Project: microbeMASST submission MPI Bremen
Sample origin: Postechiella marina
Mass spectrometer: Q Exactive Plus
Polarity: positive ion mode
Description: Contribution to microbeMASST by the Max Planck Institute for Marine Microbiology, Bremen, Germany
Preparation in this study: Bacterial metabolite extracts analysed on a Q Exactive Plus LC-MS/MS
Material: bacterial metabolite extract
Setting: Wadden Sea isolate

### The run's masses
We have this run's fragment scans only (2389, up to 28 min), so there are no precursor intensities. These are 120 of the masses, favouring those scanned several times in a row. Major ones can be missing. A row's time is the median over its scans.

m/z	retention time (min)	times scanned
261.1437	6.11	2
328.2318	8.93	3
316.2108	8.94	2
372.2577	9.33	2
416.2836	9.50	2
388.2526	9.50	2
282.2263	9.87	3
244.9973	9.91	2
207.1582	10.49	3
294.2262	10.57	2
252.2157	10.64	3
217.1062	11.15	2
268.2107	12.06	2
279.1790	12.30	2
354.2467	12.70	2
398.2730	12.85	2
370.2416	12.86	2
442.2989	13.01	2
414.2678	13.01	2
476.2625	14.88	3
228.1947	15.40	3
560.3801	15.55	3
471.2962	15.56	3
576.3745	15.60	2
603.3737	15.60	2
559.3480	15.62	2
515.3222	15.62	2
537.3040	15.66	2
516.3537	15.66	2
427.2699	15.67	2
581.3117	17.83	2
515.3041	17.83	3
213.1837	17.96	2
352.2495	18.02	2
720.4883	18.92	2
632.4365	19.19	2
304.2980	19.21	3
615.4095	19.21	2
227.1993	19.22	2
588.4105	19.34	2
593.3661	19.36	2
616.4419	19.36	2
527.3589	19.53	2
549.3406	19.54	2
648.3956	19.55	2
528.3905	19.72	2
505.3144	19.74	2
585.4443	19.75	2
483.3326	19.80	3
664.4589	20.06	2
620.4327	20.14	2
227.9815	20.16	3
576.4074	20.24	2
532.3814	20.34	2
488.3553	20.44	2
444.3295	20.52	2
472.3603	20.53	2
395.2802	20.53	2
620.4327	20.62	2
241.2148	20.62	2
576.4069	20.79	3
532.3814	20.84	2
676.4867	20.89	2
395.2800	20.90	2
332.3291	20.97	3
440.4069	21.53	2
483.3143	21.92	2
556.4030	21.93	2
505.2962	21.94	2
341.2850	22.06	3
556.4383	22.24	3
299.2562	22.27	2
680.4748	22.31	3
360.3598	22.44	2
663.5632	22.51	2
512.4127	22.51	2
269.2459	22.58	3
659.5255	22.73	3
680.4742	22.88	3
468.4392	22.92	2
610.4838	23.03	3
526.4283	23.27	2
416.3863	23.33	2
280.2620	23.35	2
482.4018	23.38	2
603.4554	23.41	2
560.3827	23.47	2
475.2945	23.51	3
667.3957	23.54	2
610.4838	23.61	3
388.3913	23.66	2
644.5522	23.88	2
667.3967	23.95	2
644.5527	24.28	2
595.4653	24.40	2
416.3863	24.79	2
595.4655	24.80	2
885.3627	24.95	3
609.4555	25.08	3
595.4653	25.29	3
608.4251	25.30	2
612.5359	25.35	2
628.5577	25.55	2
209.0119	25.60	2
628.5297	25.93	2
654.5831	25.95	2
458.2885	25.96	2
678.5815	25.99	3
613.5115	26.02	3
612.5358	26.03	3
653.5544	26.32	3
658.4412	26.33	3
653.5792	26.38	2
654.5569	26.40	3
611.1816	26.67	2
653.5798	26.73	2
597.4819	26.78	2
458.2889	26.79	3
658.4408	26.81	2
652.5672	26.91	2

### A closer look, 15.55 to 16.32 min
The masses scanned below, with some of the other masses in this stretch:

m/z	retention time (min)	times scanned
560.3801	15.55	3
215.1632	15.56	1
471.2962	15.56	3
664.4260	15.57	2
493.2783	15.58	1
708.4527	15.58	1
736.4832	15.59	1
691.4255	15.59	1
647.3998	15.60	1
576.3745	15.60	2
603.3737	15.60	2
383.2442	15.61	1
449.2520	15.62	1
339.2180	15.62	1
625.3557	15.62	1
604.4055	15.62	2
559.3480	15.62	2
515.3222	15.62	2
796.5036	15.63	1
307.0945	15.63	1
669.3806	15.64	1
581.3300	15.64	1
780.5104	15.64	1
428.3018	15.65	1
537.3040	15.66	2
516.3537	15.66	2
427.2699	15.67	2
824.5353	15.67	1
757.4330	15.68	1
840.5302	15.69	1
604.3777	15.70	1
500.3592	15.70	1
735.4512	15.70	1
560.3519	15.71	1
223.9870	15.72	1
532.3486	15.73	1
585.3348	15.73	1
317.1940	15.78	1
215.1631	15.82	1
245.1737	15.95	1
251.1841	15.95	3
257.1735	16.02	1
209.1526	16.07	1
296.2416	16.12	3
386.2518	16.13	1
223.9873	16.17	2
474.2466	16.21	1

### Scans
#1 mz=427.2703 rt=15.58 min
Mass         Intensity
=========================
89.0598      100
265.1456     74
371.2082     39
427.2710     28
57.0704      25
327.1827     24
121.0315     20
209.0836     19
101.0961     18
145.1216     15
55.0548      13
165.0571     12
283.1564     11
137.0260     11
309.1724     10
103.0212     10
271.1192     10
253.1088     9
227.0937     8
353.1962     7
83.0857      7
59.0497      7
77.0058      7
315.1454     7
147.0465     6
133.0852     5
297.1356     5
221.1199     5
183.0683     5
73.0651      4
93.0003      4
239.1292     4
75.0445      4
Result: Ion C20H43O7S+, likely [M+H]+ of C20H42O7S; structure open. Likely class: Organooxygen compounds.
Annotated peaks: 55.0548 C4H7+; 57.0704 C4H9+; 59.0497 C3H7O+; 73.0651 C4H9O+; 77.0058 C2H5OS+; 83.0857 C6H11+; 89.0598 C4H9O2+; 93.0003 C2H5O2S+; 101.0961 C6H13O+; 103.0212 C4H7OS+; 121.0315 C4H9O2S+; 133.0852 C6H13O3+; 137.0260 C4H9O3S+; 145.1216 C8H17O2+; 147.0465 C6H11O2S+; 165.0571 C6H13O3S+; 183.0683 C6H15O4S+; 209.0836 C8H17O4S+; 221.1199 C10H21O3S+; 227.0937 C8H19O5S+; 253.1088 C10H21O5S+ (loss of C10H22O2); 265.1456 C12H25O4S+ (loss of C8H18O3); 271.1192 C10H23O6S+ (loss of C10H20O); 283.1564 C12H27O5S+ (loss of C8H16O2); 297.1356 C12H25O6S+ (loss of C8H18O); 309.1724 C14H29O5S+ (loss of C6H14O2); 315.1454 C12H27O7S+ (loss of C8H16); 327.1827 C14H31O6S+ (loss of C6H12O); 353.1962 C16H33O6S+ (loss of C4H10O); 371.2082 C16H35O7S+ (loss of C4H8); 427.2710 C20H43O7S+ precursor
Possible structures for C20H42O7S [M+H]+ (probability): CCCCOCCOCCOCCS(=O)CCOCCOCCOCCCC (in silico) (0.11); none of these (0.89)

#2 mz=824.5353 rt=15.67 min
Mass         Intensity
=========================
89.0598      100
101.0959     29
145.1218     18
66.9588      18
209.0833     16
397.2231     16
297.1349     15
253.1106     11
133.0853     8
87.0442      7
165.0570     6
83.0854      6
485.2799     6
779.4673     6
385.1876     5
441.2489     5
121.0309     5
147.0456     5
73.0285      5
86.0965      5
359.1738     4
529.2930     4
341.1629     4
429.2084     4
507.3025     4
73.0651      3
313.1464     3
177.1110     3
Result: By mass alone: 89.0598 C4H9O2+, 87.0442 C4H7O2+, 83.0854 C6H11+. Possible markers: 89.0598 (polyethylene glycol unit).

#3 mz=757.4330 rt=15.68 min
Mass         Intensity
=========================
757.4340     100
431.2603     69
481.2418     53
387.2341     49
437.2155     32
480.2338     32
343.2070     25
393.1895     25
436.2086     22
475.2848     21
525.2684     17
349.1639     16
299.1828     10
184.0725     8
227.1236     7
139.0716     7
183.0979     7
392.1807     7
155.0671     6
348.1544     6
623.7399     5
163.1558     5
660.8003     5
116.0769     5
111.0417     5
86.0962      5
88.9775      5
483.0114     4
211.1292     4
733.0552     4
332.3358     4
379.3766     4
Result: By mass alone: 163.1558 C6H19N4O+, 86.0962 C5H12N+.

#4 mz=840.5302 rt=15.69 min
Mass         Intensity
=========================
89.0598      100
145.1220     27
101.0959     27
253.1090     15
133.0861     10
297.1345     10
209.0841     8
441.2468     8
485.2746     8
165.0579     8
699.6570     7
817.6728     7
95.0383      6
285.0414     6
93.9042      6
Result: By mass alone: 133.0861 C6H13O3+, 89.0598 C4H9O2+. Possible markers: 89.0598 (polyethylene glycol unit).

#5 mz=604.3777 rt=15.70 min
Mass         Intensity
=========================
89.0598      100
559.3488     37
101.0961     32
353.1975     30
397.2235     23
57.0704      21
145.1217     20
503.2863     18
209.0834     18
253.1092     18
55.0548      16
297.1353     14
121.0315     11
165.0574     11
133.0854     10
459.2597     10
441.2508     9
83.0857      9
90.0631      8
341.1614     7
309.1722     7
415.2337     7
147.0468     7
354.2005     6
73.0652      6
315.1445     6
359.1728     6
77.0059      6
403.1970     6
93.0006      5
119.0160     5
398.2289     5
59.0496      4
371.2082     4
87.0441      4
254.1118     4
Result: By mass alone: 101.0961 C6H13O+, 89.0598 C4H9O2+, 83.0857 C6H11+, 73.0652 C4H9O+, 57.0704 C4H9+, 55.0548 C4H7+. Possible markers: 89.0598 (polyethylene glycol unit). Tentative formulas, best first: C34H54NO8+, score 0.09.

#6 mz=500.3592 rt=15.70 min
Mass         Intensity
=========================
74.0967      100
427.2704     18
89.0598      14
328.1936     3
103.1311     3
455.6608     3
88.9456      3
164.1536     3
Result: By mass alone: 89.0598 C4H9O2+, 74.0967 C4H12N+.

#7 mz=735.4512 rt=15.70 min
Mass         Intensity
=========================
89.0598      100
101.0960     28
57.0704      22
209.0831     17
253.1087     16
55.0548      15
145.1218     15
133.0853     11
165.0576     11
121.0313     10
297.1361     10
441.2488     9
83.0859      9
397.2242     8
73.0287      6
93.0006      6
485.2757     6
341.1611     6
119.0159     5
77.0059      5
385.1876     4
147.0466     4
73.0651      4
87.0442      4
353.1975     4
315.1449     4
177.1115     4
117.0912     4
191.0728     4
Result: By mass alone: 89.0598 C4H9O2+, 83.0859 C6H11+, 73.0287 C3H5O2+, 57.0704 C4H9+, 55.0548 C4H7+. Possible markers: 89.0598 (polyethylene glycol unit).

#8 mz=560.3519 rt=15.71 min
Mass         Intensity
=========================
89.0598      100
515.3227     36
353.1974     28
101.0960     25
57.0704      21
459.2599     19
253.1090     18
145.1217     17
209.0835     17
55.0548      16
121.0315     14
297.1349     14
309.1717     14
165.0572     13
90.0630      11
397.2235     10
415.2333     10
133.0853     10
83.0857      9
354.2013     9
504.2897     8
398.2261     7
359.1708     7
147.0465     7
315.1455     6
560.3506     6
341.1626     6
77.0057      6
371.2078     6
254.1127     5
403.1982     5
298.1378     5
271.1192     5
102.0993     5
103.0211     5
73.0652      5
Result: By mass alone: 89.0598 C4H9O2+, 83.0857 C6H11+, 57.0704 C4H9+, 55.0548 C4H7+. Possible markers: 89.0598 (polyethylene glycol unit).

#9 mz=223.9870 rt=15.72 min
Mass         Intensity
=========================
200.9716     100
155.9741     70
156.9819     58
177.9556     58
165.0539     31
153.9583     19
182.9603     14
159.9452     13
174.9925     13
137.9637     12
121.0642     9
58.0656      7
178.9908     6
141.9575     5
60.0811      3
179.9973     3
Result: Likely inorganic or metal-containing ion.

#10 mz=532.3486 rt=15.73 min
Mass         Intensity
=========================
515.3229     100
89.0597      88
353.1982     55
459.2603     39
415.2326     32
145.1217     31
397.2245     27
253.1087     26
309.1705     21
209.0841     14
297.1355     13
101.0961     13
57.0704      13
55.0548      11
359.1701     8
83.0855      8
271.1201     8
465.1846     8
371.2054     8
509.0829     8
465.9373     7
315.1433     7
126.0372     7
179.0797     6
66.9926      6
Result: Best ion formula, uncertain: C24H54NO9S+.
Annotated peaks: 55.0548 C4H7+; 57.0704 C4H9+; 83.0855 C6H11+; 89.0597 C4H9O2+; 101.0961 C6H13O+; 145.1217 C8H17O2+; 209.0841 C8H17O4S+; 253.1087 C10H21O5S+; 271.1201 C10H23O6S+; 415.2326 C18H39O8S+ (loss of C6H15NO); 459.2603 C20H43O9S+ (loss of C4H11N); 515.3229 C24H51O9S+ (loss of NH3)

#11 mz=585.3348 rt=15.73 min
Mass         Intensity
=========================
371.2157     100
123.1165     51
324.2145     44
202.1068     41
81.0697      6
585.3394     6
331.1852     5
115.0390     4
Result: By mass alone: 123.1165 C9H15+, 81.0697 C6H9+. Tentative formulas, best first: C29H49N2O10+, score 0.11.

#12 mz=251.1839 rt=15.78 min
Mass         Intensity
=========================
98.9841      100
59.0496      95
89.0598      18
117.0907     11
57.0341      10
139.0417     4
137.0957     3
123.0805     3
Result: The ion is C12H27O5+. Likely class: Organooxygen compounds.
Annotated peaks: 57.0341 C3H5O+; 59.0496 C3H7O+ (loss of C9H20O4); 89.0598 C4H9O2+ (loss of C8H18O3); 117.0907 C6H13O2+ (loss of C6H14O3)

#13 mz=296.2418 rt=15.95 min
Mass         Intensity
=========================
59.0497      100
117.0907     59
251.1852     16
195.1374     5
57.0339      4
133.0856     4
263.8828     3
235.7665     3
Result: Ion C14H34NO5+, likely [M+NH4]+ of C14H30O5; structure open.
Annotated peaks: 57.0339 C3H5O+; 59.0497 C3H7O+; 117.0907 C6H13O2+; 251.1852 C12H27O5+ (loss of C2H7N)
Possible structures for C14H30O5 [M+NH4]+ (probability): CCOCC(C)OCC(C)OCC(C)OCC(C)O (0.27); 2-[2-[2-(2-ethoxypropoxy)propoxy]propoxy]propan-1-ol, CCOC(C)COC(C)COC(C)COC(C)CO (0.08); CCOCCCOCCCOCCCOCCCO (in silico) (0.03); none of these (0.62)

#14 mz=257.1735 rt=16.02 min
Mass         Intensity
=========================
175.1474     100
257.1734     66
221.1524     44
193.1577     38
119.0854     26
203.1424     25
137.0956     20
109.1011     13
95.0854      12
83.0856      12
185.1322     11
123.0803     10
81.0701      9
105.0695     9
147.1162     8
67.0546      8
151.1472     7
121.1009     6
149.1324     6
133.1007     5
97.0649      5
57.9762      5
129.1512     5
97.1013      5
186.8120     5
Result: Tentatively the lipid FA 14:2;O2 (C14H24O4, [M+H]+).
Annotated peaks: 67.0546 C5H7+ (loss of C9H18O4); 81.0701 C6H9+ (loss of C8H16O4); 83.0856 C6H11+ (loss of C8H14O4); 95.0854 C7H11+ (loss of C7H14O4); 97.0649 C6H9O+ (loss of C8H16O3); 97.1013 C7H13+ (loss of C7H12O4); 105.0695 C8H9+; 109.1011 C8H13+ (loss of C6H12O4); 119.0854 C9H11+; 121.1009 C9H13+ (loss of C5H12O4); 123.0803 C8H11O+ (loss of C6H14O3); 133.1007 C10H13+; 137.0956 C9H13O+ (loss of C5H12O3); 147.1162 C11H15+; 149.1324 C11H17+ (loss of C3H8O4); 151.1472 C11H19+ (loss of C3H6O4); 175.1474 C13H19+; 185.1322 C14H17+; 193.1577 C13H21O+ (loss of CH2O2 + H2O); 203.1424 C14H19O+ (loss of 3 H2O); 221.1524 C14H21O2+ (loss of 2 H2O); 257.1734 C14H25O4+ precursor

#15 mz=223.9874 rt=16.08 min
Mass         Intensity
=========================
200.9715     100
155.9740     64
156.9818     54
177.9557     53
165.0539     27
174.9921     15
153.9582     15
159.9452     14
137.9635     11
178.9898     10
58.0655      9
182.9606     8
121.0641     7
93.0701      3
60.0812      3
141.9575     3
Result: Likely inorganic or metal-containing ion.

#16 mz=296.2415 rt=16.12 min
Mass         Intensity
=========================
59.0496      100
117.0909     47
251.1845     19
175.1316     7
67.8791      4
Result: Ion C14H34NO5+, likely [M+NH4]+ of C14H30O5; structure open.
Annotated peaks: 59.0496 C3H7O+; 117.0909 C6H13O2+; 251.1845 C12H27O5+ (loss of C2H7N)
Possible structures for C14H30O5 [M+NH4]+ (probability): CCOCC(C)OCC(C)OCC(C)OCC(C)O (0.27); 2-[2-[2-(2-ethoxypropoxy)propoxy]propoxy]propan-1-ol, CCOC(C)COC(C)COC(C)COC(C)CO (0.08); CCOCCCOCCCOCCCOCCCO (in silico) (0.03); none of these (0.62)

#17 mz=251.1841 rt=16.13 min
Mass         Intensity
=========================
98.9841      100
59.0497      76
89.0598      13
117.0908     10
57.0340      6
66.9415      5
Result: The ion is C12H27O5+. Much of the strong signal is not assigned to this ion.

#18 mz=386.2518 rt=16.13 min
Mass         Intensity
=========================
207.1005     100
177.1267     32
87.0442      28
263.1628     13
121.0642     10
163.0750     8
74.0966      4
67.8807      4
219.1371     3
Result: [M+NH4]+ of C20H32O6, probably Cc1cc(CCC(=O)OCCOCCOCCO)cc(C(C)(C)C)c1O. Likely class: Benzene and substituted derivatives.
Annotated peaks: 87.0442 C4H7O2+; 121.0642 C8H9O+; 163.0750 C10H11O2+; 177.1267 C12H17O+ (piece *Cc1cc(C)c(O)c(C(C)(C)C)c1); 207.1005 C12H15O3+
Possible structures for C20H32O6 [M+NH4]+ (probability): Cc1cc(CCC(=O)OCCOCCOCCO)cc(C(C)(C)C)c1O (0.79); none of these (0.21)

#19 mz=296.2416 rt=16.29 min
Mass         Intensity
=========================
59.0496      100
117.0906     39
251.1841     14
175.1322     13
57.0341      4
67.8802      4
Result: Ion C14H34NO5+, likely [M+NH4]+ of C14H30O5; structure open.
Annotated peaks: 57.0341 C3H5O+; 59.0496 C3H7O+; 117.0906 C6H13O2+; 251.1841 C12H27O5+ (loss of C2H7N)
Possible structures for C14H30O5 [M+NH4]+ (probability): CCOCC(C)OCC(C)OCC(C)OCC(C)O (0.27); 2-[2-[2-(2-ethoxypropoxy)propoxy]propoxy]propan-1-ol, CCOC(C)COC(C)COC(C)COC(C)CO (0.08); CCOCCCOCCCOCCCOCCCO (in silico) (0.03); none of these (0.62)

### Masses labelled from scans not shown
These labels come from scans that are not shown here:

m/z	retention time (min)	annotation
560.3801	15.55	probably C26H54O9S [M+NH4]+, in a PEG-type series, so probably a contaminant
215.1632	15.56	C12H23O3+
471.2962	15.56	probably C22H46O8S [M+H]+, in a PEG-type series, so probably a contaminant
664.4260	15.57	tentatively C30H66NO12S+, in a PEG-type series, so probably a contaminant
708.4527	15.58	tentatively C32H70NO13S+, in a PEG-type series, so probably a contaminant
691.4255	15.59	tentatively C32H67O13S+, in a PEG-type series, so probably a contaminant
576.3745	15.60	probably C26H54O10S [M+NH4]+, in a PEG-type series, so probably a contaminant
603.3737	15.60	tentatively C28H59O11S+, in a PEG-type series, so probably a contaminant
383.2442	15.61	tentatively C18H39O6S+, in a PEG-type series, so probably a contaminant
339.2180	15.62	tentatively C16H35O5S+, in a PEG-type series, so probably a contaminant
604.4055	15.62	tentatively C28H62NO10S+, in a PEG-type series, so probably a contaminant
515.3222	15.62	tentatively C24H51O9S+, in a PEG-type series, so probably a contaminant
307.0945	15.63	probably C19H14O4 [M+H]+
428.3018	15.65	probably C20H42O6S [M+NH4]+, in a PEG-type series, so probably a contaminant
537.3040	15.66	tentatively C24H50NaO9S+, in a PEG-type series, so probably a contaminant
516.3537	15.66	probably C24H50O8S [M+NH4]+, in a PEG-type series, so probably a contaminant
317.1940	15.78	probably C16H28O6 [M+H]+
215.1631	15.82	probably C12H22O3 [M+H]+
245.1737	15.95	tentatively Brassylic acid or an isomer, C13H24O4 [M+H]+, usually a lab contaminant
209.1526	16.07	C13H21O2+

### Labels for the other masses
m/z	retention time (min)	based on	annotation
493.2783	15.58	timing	probably [M+Na]+ of the molecule that gives 471.2962 (C22H46O8S), in a PEG-type series, so probably a contaminant
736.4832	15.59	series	likely a PEG-type polymer or detergent, in a series 44.026 Da apart in neutral mass
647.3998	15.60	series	likely a PEG-type polymer or detergent, in a series 44.026 Da apart in neutral mass
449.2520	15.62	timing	probably [M+Na]+ of the molecule that gives 427.2699 (C20H42O7S), in a PEG-type series, so probably a contaminant
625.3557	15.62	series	likely a PEG-type polymer or detergent, in a series 44.026 Da apart in neutral mass
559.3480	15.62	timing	probably [M+H]+ of the molecule that gives 576.3745 (C26H54O10S), in a PEG-type series, so probably a contaminant
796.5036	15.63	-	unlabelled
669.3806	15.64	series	likely a PEG-type polymer or detergent, in a series 44.026 Da apart in neutral mass
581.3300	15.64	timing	probably [M+Na]+ of the molecule that gives 576.3745 (C26H54O10S), in a PEG-type series, so probably a contaminant
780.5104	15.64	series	likely a PEG-type polymer or detergent, in a series 44.026 Da apart in neutral mass
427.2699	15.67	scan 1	probably C20H42O7S [M+H]+, in a PEG-type series, so probably a contaminant
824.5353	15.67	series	likely a PEG-type polymer or detergent, in a series 44.026 Da apart in neutral mass
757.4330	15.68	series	likely a PEG-type polymer or detergent, in a series 44.026 Da apart in neutral mass
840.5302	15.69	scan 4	unlabelled
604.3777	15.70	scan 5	unlabelled
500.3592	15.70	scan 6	unlabelled
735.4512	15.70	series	likely a PEG-type polymer or detergent, in a series 44.026 Da apart in neutral mass
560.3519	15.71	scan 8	unlabelled
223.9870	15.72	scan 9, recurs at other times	probably an inorganic or metal-containing ion (perhaps background, or a peak's tail)
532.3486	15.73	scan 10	tentatively C24H54NO9S+, in a PEG-type series, so probably a contaminant
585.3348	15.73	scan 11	unlabelled
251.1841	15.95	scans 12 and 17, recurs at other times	C12H27O5+ (perhaps background, or a peak's tail)
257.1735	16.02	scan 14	tentatively FA 14:2;O2, C14H24O4 [M+H]+
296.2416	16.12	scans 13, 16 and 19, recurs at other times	probably C14H30O5 [M+NH4]+ (perhaps background, or a peak's tail)
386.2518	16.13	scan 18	likely Cc1cc(CCC(=O)OCCOCCOCCO)cc(C(C)(C)C)c1O, C20H32O6 [M+NH4]+, usually a lab contaminant
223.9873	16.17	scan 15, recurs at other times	probably an inorganic or metal-containing ion (perhaps background, or a peak's tail)
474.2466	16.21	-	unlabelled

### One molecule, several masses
- At 15.56 min, 2 masses probably come from one molecule, C22H46O8S, in a PEG-type series, so probably a contaminant: 471.2962 [M+H]+ and 493.2783 [M+Na]+.
- At 15.60 min, 3 masses probably come from one molecule, C26H54O10S, in a PEG-type series, so probably a contaminant: 576.3745 [M+NH4]+, 559.3480 [M+H]+ and 581.3300 [M+Na]+.
- At 15.67 min, 2 masses probably come from one molecule, C20H42O7S, in a PEG-type series, so probably a contaminant: 427.2699 [M+H]+ and 449.2520 [M+Na]+.